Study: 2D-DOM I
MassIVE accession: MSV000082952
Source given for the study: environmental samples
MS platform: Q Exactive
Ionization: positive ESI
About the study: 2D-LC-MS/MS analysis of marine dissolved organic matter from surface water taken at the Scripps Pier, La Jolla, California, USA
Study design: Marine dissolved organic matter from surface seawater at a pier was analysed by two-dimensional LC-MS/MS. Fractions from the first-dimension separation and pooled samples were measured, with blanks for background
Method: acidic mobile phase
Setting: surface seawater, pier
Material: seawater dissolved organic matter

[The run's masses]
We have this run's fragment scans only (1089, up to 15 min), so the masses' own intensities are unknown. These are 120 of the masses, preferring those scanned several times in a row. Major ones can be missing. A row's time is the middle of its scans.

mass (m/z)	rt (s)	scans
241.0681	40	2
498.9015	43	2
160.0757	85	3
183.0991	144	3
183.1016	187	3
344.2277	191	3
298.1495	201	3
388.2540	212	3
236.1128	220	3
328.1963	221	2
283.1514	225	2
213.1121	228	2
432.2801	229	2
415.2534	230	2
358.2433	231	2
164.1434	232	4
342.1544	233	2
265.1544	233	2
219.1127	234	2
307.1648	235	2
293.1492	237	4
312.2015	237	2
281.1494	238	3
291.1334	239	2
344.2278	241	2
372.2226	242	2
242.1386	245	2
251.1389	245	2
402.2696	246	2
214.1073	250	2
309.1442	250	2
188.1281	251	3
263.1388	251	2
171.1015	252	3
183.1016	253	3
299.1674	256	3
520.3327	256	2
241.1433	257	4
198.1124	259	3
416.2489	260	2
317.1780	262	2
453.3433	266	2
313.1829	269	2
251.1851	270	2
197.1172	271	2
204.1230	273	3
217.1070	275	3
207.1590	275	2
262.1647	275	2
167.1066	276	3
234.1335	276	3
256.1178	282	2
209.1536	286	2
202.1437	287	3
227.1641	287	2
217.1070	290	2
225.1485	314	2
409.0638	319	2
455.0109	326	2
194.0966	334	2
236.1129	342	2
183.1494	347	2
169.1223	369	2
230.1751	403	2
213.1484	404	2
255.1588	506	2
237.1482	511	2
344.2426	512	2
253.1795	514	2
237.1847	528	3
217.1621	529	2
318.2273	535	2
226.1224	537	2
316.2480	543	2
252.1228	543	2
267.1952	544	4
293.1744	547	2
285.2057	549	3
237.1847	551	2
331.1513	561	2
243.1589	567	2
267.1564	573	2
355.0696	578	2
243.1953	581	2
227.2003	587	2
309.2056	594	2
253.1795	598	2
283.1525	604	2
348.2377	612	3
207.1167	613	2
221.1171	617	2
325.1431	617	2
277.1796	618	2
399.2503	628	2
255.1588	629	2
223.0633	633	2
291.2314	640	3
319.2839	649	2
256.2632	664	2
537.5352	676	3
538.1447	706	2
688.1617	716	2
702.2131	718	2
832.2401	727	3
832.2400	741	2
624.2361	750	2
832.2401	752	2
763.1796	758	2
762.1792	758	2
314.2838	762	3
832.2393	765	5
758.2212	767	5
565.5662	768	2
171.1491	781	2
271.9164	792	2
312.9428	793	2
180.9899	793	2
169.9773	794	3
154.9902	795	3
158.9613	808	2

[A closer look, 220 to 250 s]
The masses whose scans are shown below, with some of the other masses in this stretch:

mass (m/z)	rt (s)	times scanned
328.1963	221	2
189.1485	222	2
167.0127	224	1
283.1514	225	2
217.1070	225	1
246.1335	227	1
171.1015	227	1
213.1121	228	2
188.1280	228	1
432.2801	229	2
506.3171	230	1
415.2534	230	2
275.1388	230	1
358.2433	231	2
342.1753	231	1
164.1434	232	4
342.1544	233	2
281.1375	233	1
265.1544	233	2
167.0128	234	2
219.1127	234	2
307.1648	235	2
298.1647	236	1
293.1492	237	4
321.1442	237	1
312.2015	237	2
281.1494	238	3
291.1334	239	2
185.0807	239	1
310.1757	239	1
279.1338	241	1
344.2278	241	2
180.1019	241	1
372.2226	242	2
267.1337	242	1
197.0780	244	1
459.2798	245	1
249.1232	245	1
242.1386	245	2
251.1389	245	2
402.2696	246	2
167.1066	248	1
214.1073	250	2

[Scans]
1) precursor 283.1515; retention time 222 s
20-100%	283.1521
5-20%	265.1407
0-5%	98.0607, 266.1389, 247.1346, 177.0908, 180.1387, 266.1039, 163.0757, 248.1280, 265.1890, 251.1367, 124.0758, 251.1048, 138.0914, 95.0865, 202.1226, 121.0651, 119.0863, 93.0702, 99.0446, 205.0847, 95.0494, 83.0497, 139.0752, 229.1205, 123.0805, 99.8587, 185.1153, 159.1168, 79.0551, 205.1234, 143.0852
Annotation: Ion C13H24NaO5+, likely [M+Na]+ of C13H24O5; structure open. This scan alone may not settle the call.
Peak assignments:
79.0551 = C6H7+
83.0497 = C5H7O+
93.0702 = C7H9+
95.0494 = C6H7O+
95.0865 = C7H11+
99.0446 = C5H7O2+
119.0863 = C9H11+
121.0651 = C8H9O+
123.0805 = C8H11O+
139.0752 = C8H11O2+
159.1168 = C12H15+
163.0757 = C10H11O2+
177.0908 = C11H13O2+
185.1153 = C8H18NaO3+ (loss of C5H6O2)
205.1234 = C13H17O2+
265.1407 = C13H22NaO4+ (loss of H2O)
283.1521 = C13H24NaO5+ (precursor)

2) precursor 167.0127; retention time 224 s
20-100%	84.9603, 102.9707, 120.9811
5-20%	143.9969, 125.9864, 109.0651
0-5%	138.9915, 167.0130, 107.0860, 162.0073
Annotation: Likely inorganic or metal-containing ion.

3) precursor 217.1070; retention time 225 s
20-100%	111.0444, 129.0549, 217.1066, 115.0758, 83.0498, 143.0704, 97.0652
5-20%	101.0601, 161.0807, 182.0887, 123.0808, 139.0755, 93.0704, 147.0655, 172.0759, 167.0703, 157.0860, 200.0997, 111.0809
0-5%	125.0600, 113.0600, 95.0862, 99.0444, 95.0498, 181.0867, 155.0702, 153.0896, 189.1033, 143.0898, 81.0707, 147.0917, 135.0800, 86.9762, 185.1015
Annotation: Ion formula C10H17O5+; adduct and structure open.
Peak assignments:
83.0498 = C5H7O+
93.0704 = C7H9+
95.0862 = C7H11+
97.0652 = C6H9O+
99.0444 = C5H7O2+
101.0601 = C5H9O2+
111.0444 = C6H7O2+
111.0809 = C7H11O+
113.0600 = C6H9O2+
115.0758 = C6H11O2+
123.0808 = C8H11O+ (loss of C2H6O4)
125.0600 = C7H9O2+ (loss of C3H8O3)
129.0549 = C6H9O3+ (loss of C4H8O2)
139.0755 = C8H11O2+ (loss of C2H6O3)
143.0704 = C7H11O3+ (loss of C3H6O2)
147.0655 = C6H11O4+ (loss of C4H6O)
157.0860 = C8H13O3+ (loss of C2H4O2)
161.0807 = C7H13O4+ (loss of C3H4O)
167.0703 = C9H11O3+
217.1066 = C10H17O5+ (precursor)

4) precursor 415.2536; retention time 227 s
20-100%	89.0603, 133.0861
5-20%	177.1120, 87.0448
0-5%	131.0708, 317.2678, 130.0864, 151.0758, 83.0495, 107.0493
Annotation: Best structure, with high confidence: Nonaethylene glycol, OCCOCCOCCOCCOCCOCCOCCOCCOCCO (C18H38O10, [M+H]+). Class: Organooxygen compounds.
Peak assignments:
87.0448 = C4H7O2+
89.0603 = C4H9O2+ (piece *CCOCCO)
131.0708 = C6H11O3+
133.0861 = C6H13O3+ (piece *CCOCCOCCO)
177.1120 = C8H17O4+ (piece *CCOCCOCCOCCO)
Chance of each structure for C18H38O10 [M+H]+:
Nonaethylene glycol, OCCOCCOCCOCCOCCOCCOCCOCCOCCO 92%
something else 8%

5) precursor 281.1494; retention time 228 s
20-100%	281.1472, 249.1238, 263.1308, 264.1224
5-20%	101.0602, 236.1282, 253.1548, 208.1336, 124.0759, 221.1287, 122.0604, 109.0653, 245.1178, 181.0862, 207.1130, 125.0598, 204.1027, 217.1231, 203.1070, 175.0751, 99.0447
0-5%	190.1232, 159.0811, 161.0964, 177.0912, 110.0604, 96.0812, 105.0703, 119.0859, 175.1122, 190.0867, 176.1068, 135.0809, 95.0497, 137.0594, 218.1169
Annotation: Losses from the precursor: NH3 to 264.1224, CO to 253.1548, CH4O to 249.1238, CH3NO to 236.1282. Fragments with one fitting formula: 135.0809 C9H11O+, 125.0598 C7H9O2+, 124.0759 C7H10NO+, 122.0604 C7H8NO+, 119.0859 C9H11+, 110.0604 C6H8NO+, 109.0653 C7H9O+, 105.0703 C8H9+, 101.0602 C5H9O2+, 96.0812 C6H10N+, 95.0497 C6H7O+.

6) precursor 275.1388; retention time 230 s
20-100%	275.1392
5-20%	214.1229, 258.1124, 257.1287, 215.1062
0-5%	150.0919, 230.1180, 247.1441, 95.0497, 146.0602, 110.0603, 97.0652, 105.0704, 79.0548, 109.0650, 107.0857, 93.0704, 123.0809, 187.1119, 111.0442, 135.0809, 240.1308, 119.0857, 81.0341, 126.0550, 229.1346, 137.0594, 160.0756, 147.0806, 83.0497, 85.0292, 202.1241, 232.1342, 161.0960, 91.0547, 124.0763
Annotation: Ion formula C15H19N2O3+; adduct and structure open.
Peak assignments:
79.0548 = C6H7+
81.0341 = C5H5O+
83.0497 = C5H7O+
85.0292 = C4H5O2+
91.0547 = C7H7+
93.0704 = C7H9+
95.0497 = C6H7O+
97.0652 = C6H9O+
105.0704 = C8H9+
107.0857 = C8H11+
109.0650 = C7H9O+
110.0603 = C6H8NO+
111.0442 = C6H7O2+
119.0857 = C9H11+
123.0809 = C8H11O+
124.0763 = C7H10NO+
126.0550 = C6H8NO2+
135.0809 = C9H11O+
137.0594 = C8H9O2+
146.0602 = C9H8NO+
147.0806 = C10H11O+
150.0919 = C9H12NO+
160.0756 = C10H10NO+
161.0960 = C11H13O+
187.1119 = C13H15O+ (loss of C2H4N2O2)
214.1229 = C14H16NO+ (loss of CH3NO2)
215.1062 = C14H15O2+ (loss of CH4N2O)
229.1346 = C14H17N2O+ (loss of CH2O2)
230.1180 = C14H16NO2+ (loss of CH3NO)
232.1342 = C14H18NO2+ (loss of HNCO)
247.1441 = C14H19N2O2+ (loss of CO)
257.1287 = C15H17N2O2+ (loss of H2O)
258.1124 = C15H16NO3+ (loss of NH3)
275.1392 = C15H19N2O3+ (precursor)

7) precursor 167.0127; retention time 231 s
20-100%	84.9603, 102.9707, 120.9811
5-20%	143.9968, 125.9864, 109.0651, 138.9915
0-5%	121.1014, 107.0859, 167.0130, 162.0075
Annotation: Likely inorganic or metal-containing ion.

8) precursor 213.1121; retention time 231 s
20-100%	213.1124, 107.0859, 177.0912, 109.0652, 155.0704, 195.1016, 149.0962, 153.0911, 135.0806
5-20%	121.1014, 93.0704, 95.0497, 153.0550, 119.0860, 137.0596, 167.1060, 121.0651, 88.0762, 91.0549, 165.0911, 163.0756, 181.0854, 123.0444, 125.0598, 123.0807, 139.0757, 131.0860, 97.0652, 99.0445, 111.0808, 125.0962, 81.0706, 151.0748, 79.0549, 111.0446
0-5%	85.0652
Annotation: Ion C11H17O4+, likely [M+H]+ of C11H16O4; structure open.
Peak assignments:
79.0549 = C6H7+
81.0706 = C6H9+
85.0652 = C5H9O+
91.0549 = C7H7+
93.0704 = C7H9+
95.0497 = C6H7O+
97.0652 = C6H9O+
99.0445 = C5H7O2+
107.0859 = C8H11+
109.0652 = C7H9O+
111.0446 = C6H7O2+
111.0808 = C7H11O+
119.0860 = C9H11+ (loss of C2H6O4)
121.0651 = C8H9O+ (loss of C3H8O3)
121.1014 = C9H13+ (loss of C2H4O4)
123.0444 = C7H7O2+ (loss of C4H10O2)
123.0807 = C8H11O+ (loss of C3H6O3)
125.0598 = C7H9O2+ (loss of C4H8O2)
125.0962 = C8H13O+ (loss of C3H4O3)
131.0860 = C10H11+
135.0806 = C9H11O+ (loss of C2H6O3)
137.0596 = C8H9O2+ (loss of C3H8O2)
139.0757 = C8H11O2+ (loss of C3H6O2)
149.0962 = C10H13O+ (loss of CH2O2 + H2O)
151.0748 = C9H11O2+ (loss of C2H6O2)
153.0550 = C8H9O3+ (loss of C3H8O)
153.0911 = C9H13O2+ (loss of C2H4O2)
155.0704 = C8H11O3+ (loss of C3H6O)
163.0756 = C10H11O2+
165.0911 = C10H13O2+ (loss of CH4O2)
167.1060 = C10H15O2+ (loss of CH2O2)
177.0912 = C11H13O2+ (loss of 2 H2O)
181.0854 = C10H13O3+ (loss of CH4O)
195.1016 = C11H15O3+ (loss of H2O)
213.1124 = C11H17O4+ (precursor)

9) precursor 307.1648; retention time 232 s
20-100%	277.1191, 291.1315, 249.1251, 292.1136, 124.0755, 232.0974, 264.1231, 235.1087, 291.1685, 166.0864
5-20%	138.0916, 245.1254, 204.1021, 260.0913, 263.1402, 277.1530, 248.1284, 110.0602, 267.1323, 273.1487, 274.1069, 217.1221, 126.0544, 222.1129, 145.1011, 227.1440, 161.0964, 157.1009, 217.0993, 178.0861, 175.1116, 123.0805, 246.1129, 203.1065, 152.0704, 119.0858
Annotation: Ion formula probably C16H23N2O4+. This scan alone may not settle the call.
Peak assignments:
110.0602 = C6H8NO+
119.0858 = C9H11+
123.0805 = C8H11O+
124.0755 = C7H10NO+
126.0544 = C6H8NO2+
138.0916 = C8H12NO+
145.1011 = C11H13+
152.0704 = C8H10NO2+
157.1009 = C12H13+
161.0964 = C11H13O+
166.0864 = C9H12NO2+
175.1116 = C12H15O+
178.0861 = C10H12NO2+
203.1065 = C13H15O2+
204.1021 = C12H14NO2+
217.1221 = C14H17O2+ (loss of C2H6N2O2)
222.1129 = C12H16NO3+ (loss of C4H7NO)
232.0974 = C13H14NO3+ (loss of C3H9NO)
235.1087 = C12H15N2O3+ (loss of C4H8O)
246.1129 = C14H16NO3+ (loss of C2H7NO)
248.1284 = C14H18NO3+ (loss of C2H5NO)
263.1402 = C14H19N2O3+ (loss of C2H4O)
264.1231 = C14H18NO4+ (loss of C2H5N)
277.1191 = C14H17N2O4+ (loss of C2H6)

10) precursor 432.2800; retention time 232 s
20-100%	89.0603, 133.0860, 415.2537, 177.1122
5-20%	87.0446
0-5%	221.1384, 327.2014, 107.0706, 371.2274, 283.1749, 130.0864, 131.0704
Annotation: Comes out with scan 4, and together they fit one molecule, C18H38O10, as [M+H]+ there and [M+NH4]+ here. Likely Nonaethylene glycol, OCCOCCOCCOCCOCCOCCOCCOCCOCCO (C18H38O10, [M+NH4]+). Class: Organooxygen compounds.
Peak assignments:
87.0446 = C4H7O2+
89.0603 = C4H9O2+ (piece *CCOCCO)
133.0860 = C6H13O3+ (piece *CCOCCOCCO)
177.1122 = C8H17O4+ (piece *CCOCCOCCOCCO)
221.1384 = C10H21O5+ (piece *CCOCCOCCOCCOCCO)
415.2537 = C18H39O10+ (loss of NH3)
Chance of each structure for C18H38O10 [M+NH4]+:
Nonaethylene glycol, OCCOCCOCCOCCOCCOCCOCCOCCOCCO 88%
something else 12%

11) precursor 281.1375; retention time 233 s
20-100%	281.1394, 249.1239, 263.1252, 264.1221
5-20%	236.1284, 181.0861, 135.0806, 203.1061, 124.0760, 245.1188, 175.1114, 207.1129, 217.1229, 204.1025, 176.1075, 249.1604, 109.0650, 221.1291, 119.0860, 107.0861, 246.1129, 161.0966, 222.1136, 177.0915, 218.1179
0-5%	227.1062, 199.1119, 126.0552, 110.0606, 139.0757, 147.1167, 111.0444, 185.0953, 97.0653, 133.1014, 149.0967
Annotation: Losses from the precursor: 3 H2O to 227.1062, CH2O2 + H2O to 217.1229, C6H10O4 to 135.0806, C6H10O5 to 119.0860. Fragments with one fitting formula: 149.0967 C10H13O+, 147.1167 C11H15+, 139.0757 C8H11O2+, 135.0806 C9H11O+, 133.1014 C10H13+, 124.0760 C7H10NO+, 119.0860 C9H11+, 111.0444 C6H7O2+, 110.0606 C6H8NO+, 109.0650 C7H9O+, 107.0861 C8H11+, 97.0653 C6H9O+.

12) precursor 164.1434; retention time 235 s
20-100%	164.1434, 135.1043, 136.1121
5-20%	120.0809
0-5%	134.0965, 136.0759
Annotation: Ion C11H18N+, likely [M+H]+ of C11H17N; structure open. Class: Benzene and substituted derivatives.
Peak assignments:
120.0809 = C8H10N+ (loss of C3H8)
135.1043 = C9H13N+•
136.1121 = C9H14N+ (loss of C2H4)
164.1434 = C11H18N+ (precursor)
Chance of each structure for C11H17N [M+H]+:
N,N-diethyl-3-methylaniline, CCN(CC)c1cccc(C)c1 48%
N,N-diethyl-4-methylaniline, CCN(CC)c1ccc(C)cc1 4%
something else 48%

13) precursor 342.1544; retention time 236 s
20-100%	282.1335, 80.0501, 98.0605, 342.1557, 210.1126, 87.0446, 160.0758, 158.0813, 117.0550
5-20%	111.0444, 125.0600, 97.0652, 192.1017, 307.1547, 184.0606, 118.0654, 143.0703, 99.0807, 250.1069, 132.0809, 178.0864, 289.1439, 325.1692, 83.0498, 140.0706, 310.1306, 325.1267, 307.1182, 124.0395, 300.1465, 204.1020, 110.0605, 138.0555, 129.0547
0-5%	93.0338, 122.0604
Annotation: Ion formula C16H24NO7+; adduct and structure open.
Peak assignments:
80.0501 = C5H6N+
83.0498 = C5H7O+
87.0446 = C4H7O2+
93.0338 = C6H5O+
97.0652 = C6H9O+
98.0605 = C5H8NO+
99.0807 = C6H11O+
110.0605 = C6H8NO+
111.0444 = C6H7O2+
117.0550 = C5H9O3+
118.0654 = C8H8N+
122.0604 = C7H8NO+
124.0395 = C6H6NO2+
125.0600 = C7H9O2+
129.0547 = C6H9O3+
132.0809 = C9H10N+
138.0555 = C7H8NO2+
140.0706 = C7H10NO2+
143.0703 = C7H11O3+
158.0813 = C7H12NO3+
160.0758 = C10H10NO+
178.0864 = C10H12NO2+
184.0606 = C8H10NO4+
192.1017 = C11H14NO2+
204.1020 = C12H14NO2+
210.1126 = C11H16NO3+
250.1069 = C13H16NO4+ (loss of C3H8O3)
282.1335 = C14H20NO5+ (loss of C2H4O2)
307.1182 = C16H19O6+ (loss of H2O + NH3)
342.1557 = C16H24NO7+ (precursor)

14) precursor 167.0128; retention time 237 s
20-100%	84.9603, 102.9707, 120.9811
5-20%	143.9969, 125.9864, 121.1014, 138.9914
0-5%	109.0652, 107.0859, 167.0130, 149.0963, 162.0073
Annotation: Likely inorganic or metal-containing ion.

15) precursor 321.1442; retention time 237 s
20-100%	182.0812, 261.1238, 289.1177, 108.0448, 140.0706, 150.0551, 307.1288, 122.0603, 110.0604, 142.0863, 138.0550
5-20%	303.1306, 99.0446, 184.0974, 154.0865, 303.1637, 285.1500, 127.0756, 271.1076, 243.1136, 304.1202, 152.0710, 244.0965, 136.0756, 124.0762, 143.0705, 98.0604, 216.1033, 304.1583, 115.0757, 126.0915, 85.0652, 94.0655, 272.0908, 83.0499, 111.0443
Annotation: Losses from the precursor: CH4O to 289.1177, C2H4O2 to 261.1238. Fragments with one fitting formula: 154.0865 C8H12NO2+, 152.0710 C8H10NO2+, 143.0705 C7H11O3+, 142.0863 C7H12NO2+, 140.0706 C7H10NO2+, 138.0550 C7H8NO2+, 136.0756 C8H10NO+, 127.0756 C7H11O2+, 126.0915 C7H12NO+, 124.0762 C7H10NO+, 122.0603 C7H8NO+, 115.0757 C6H11O2+, 111.0443 C6H7O2+, 110.0604 C6H8NO+, 108.0448 C6H6NO+, 99.0446 C5H7O2+, 98.0604 C5H8NO+, 94.0655 C6H8N+, 85.0652 C5H9O+.

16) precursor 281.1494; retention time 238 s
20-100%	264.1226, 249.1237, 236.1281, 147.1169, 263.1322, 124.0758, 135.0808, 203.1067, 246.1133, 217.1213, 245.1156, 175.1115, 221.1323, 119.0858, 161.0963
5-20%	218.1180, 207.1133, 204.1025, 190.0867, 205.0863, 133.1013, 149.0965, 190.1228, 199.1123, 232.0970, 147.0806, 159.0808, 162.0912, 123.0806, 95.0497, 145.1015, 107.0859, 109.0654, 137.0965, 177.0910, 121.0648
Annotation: Ion formula probably C14H21N2O4+. This scan alone may not settle the call.
Peak assignments:
95.0497 = C6H7O+
107.0859 = C8H11+
109.0654 = C7H9O+
119.0858 = C9H11+
121.0648 = C8H9O+
123.0806 = C8H11O+
124.0758 = C7H10NO+
133.1013 = C10H13+
135.0808 = C9H11O+
137.0965 = C9H13O+
145.1015 = C11H13+
147.0806 = C10H11O+
147.1169 = C11H15+
149.0965 = C10H13O+
159.0808 = C11H11O+
161.0963 = C11H13O+
162.0912 = C10H12NO+
175.1115 = C12H15O+
177.0910 = C11H13O2+
190.0867 = C11H12NO2+ (loss of C3H9NO2)
190.1228 = C12H16NO+ (loss of C2H5NO3)
203.1067 = C13H15O2+ (loss of CH6N2O2)
204.1025 = C12H14NO2+ (loss of C2H7NO2)
205.0863 = C12H13O3+ (loss of C2H8N2O)
207.1133 = C11H15N2O2+ (loss of C3H6O2)
218.1180 = C13H16NO2+ (loss of CH5NO2)
232.0970 = C13H14NO3+
236.1281 = C13H18NO3+ (loss of CH3NO)
246.1133 = C14H16NO3+ (loss of H2O + NH3)
249.1237 = C13H17N2O3+ (loss of CH4O)
264.1226 = C14H18NO4+ (loss of NH3)

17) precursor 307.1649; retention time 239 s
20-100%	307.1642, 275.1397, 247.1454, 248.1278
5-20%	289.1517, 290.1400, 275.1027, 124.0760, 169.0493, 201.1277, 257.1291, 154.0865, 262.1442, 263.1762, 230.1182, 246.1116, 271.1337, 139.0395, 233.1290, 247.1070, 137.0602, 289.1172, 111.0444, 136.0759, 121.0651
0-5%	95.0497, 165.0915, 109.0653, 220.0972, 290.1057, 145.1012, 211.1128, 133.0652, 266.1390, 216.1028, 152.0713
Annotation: Ion formula C16H23N2O4+; adduct and structure open. This scan alone may not settle the call.
Peak assignments:
95.0497 = C6H7O+
109.0653 = C7H9O+
111.0444 = C6H7O2+
121.0651 = C8H9O+
124.0760 = C7H10NO+
133.0652 = C9H9O+
136.0759 = C8H10NO+
137.0602 = C8H9O2+
139.0395 = C7H7O3+
145.1012 = C11H13+
152.0713 = C8H10NO2+
154.0865 = C8H12NO2+
165.0915 = C10H13O2+
169.0493 = C8H9O4+
201.1277 = C14H17O+
211.1128 = C15H15O+
216.1028 = C13H14NO2+ (loss of C3H9NO2)
220.0972 = C12H14NO3+ (loss of C4H9NO)
230.1182 = C14H16NO2+ (loss of C2H7NO2)
233.1290 = C13H17N2O2+ (loss of C3H6O2)
247.1454 = C14H19N2O2+ (loss of C2H4O2)
248.1278 = C14H18NO3+ (loss of C2H5NO)
257.1291 = C15H17N2O2+
262.1442 = C15H20NO3+ (loss of CH3NO)
263.1762 = C15H23N2O2+ (loss of CO2)
266.1390 = C14H20NO4+ (loss of C2H3N)
275.1397 = C15H19N2O3+ (loss of CH4O)
290.1400 = C16H20NO4+ (loss of NH3)
307.1642 = C16H23N2O4+ (precursor)

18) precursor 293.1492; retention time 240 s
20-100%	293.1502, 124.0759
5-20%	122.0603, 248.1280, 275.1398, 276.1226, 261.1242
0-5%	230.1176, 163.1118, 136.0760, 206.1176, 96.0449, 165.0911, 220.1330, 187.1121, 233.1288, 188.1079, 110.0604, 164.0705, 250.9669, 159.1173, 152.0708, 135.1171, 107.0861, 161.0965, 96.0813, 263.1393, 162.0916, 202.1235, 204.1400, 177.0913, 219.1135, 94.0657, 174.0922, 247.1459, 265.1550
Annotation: Ion formula C15H21N2O4+; adduct and structure open.
Peak assignments:
96.0449 = C5H6NO+
96.0813 = C6H10N+
107.0861 = C8H11+
110.0604 = C6H8NO+
122.0603 = C7H8NO+
124.0759 = C7H10NO+
135.1171 = C10H15+
136.0760 = C8H10NO+
152.0708 = C8H10NO2+
159.1173 = C12H15+
161.0965 = C11H13O+
162.0916 = C10H12NO+
163.1118 = C11H15O+
164.0705 = C9H10NO2+
165.0911 = C10H13O2+
187.1121 = C13H15O+
188.1079 = C12H14NO+
202.1235 = C13H16NO+ (loss of C2H5NO3)
206.1176 = C12H16NO2+ (loss of C3H5NO2)
220.1330 = C13H18NO2+ (loss of C2H3NO2)
230.1176 = C14H16NO2+ (loss of CH5NO2)
233.1288 = C13H17N2O2+ (loss of C2H4O2)
248.1280 = C14H18NO3+ (loss of CH3NO)
261.1242 = C14H17N2O3+ (loss of CH4O)
263.1393 = C14H19N2O3+ (loss of CH2O)
275.1398 = C15H19N2O3+ (loss of H2O)
276.1226 = C15H18NO4+ (loss of NH3)
293.1502 = C15H21N2O4+ (precursor)

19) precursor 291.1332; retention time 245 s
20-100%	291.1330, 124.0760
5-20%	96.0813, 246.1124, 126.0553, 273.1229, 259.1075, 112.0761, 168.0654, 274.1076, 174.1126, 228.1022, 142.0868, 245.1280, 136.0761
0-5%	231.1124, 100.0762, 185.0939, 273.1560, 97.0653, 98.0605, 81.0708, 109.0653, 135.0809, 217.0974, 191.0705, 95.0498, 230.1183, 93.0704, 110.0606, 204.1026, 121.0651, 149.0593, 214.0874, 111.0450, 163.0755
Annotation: Ion formula C15H19N2O4+; adduct and structure open.
Peak assignments:
81.0708 = C6H9+
96.0813 = C6H10N+
97.0653 = C6H9O+
98.0605 = C5H8NO+
100.0762 = C5H10NO+
109.0653 = C7H9O+
112.0761 = C6H10NO+
124.0760 = C7H10NO+
126.0553 = C6H8NO2+
135.0809 = C9H11O+
136.0761 = C8H10NO+
142.0868 = C7H12NO2+
168.0654 = C8H10NO3+
228.1022 = C14H14NO2+ (loss of CH5NO2)
231.1124 = C13H15N2O2+ (loss of C2H4O2)
245.1280 = C14H17N2O2+ (loss of CH2O2)
246.1124 = C14H16NO3+ (loss of CH3NO)
259.1075 = C14H15N2O3+ (loss of CH4O)
273.1229 = C15H17N2O3+ (loss of H2O)
274.1076 = C15H16NO4+ (loss of NH3)
291.1330 = C15H19N2O4+ (precursor)

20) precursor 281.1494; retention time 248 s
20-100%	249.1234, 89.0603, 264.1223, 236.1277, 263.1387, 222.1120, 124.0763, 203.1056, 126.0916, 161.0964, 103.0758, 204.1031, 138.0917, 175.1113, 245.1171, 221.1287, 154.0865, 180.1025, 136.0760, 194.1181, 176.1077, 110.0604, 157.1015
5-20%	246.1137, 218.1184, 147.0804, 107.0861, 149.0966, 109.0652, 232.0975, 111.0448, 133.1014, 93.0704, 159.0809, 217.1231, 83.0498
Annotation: Losses from the precursor: NH3 to 264.1223, H2O to 263.1387, CH4O to 249.1234, CH3NO to 236.1277. Fragments with one fitting formula: 154.0865 C8H12NO2+, 149.0966 C10H13O+, 138.0917 C8H12NO+, 136.0760 C8H10NO+, 133.1014 C10H13+, 126.0916 C7H12NO+, 124.0763 C7H10NO+, 110.0604 C6H8NO+, 109.0652 C7H9O+, 107.0861 C8H11+, 103.0758 C5H11O2+, 93.0704 C7H9+, 89.0603 C4H9O2+.

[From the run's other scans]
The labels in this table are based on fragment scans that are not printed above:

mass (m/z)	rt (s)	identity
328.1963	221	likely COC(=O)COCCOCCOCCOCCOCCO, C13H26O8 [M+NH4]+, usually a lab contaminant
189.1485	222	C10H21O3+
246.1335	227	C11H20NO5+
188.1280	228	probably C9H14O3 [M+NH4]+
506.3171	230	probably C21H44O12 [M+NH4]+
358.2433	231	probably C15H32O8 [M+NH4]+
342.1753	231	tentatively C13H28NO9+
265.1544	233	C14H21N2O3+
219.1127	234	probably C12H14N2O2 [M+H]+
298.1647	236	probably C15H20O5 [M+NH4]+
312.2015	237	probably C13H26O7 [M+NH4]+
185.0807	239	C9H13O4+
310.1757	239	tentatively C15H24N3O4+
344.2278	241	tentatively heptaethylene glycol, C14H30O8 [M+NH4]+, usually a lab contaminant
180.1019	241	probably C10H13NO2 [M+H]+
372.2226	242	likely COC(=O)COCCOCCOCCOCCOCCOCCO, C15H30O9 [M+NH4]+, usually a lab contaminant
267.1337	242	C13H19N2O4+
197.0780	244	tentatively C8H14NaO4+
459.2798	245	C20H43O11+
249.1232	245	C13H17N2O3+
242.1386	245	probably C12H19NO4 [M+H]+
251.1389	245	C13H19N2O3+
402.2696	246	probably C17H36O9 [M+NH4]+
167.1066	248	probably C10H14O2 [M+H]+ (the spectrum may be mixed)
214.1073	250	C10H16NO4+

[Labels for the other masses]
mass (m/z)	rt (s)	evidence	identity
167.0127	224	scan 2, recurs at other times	probably an inorganic or metal-containing ion (perhaps background, or a peak's tail)
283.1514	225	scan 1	probably C13H24O5 [M+Na]+
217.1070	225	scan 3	C10H17O5+
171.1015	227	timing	probably [M+H]+ of the molecule that gives 188.1280 (C9H14O3)
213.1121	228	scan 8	probably C11H16O4 [M+H]+
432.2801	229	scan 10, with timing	probably [M+NH4]+ of the molecule that gives 415.2534 (Nonaethylene glycol), usually a lab contaminant
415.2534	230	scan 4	Nonaethylene glycol, C18H38O10 [M+H]+, usually a lab contaminant
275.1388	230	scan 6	C15H19N2O3+
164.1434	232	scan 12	probably C11H17N [M+H]+
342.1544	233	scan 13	C16H24NO7+
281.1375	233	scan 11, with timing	probably [M+H]+ of the molecule that gives 298.1647 (C15H20O5)
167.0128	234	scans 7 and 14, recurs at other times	probably an inorganic or metal-containing ion (perhaps background, or a peak's tail)
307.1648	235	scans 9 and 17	tentatively C16H23N2O4+
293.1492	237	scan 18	C15H21N2O4+
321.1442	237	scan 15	unassigned
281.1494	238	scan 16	tentatively C14H21N2O4+
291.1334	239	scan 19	C15H19N2O4+
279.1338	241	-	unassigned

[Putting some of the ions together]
- At 228 s, 2 masses probably come from one molecule, C9H14O3: 188.1280 [M+NH4]+ and 171.1015 [M+H]+.
- At 230 s, 2 masses probably come from one molecule, Nonaethylene glycol (C18H38O10), usually a lab contaminant: 415.2534 [M+H]+ and 432.2801 [M+NH4]+.
- At 236 s, 2 masses probably come from one molecule, C15H20O5: 298.1647 [M+NH4]+ and 281.1375 [M+H]+.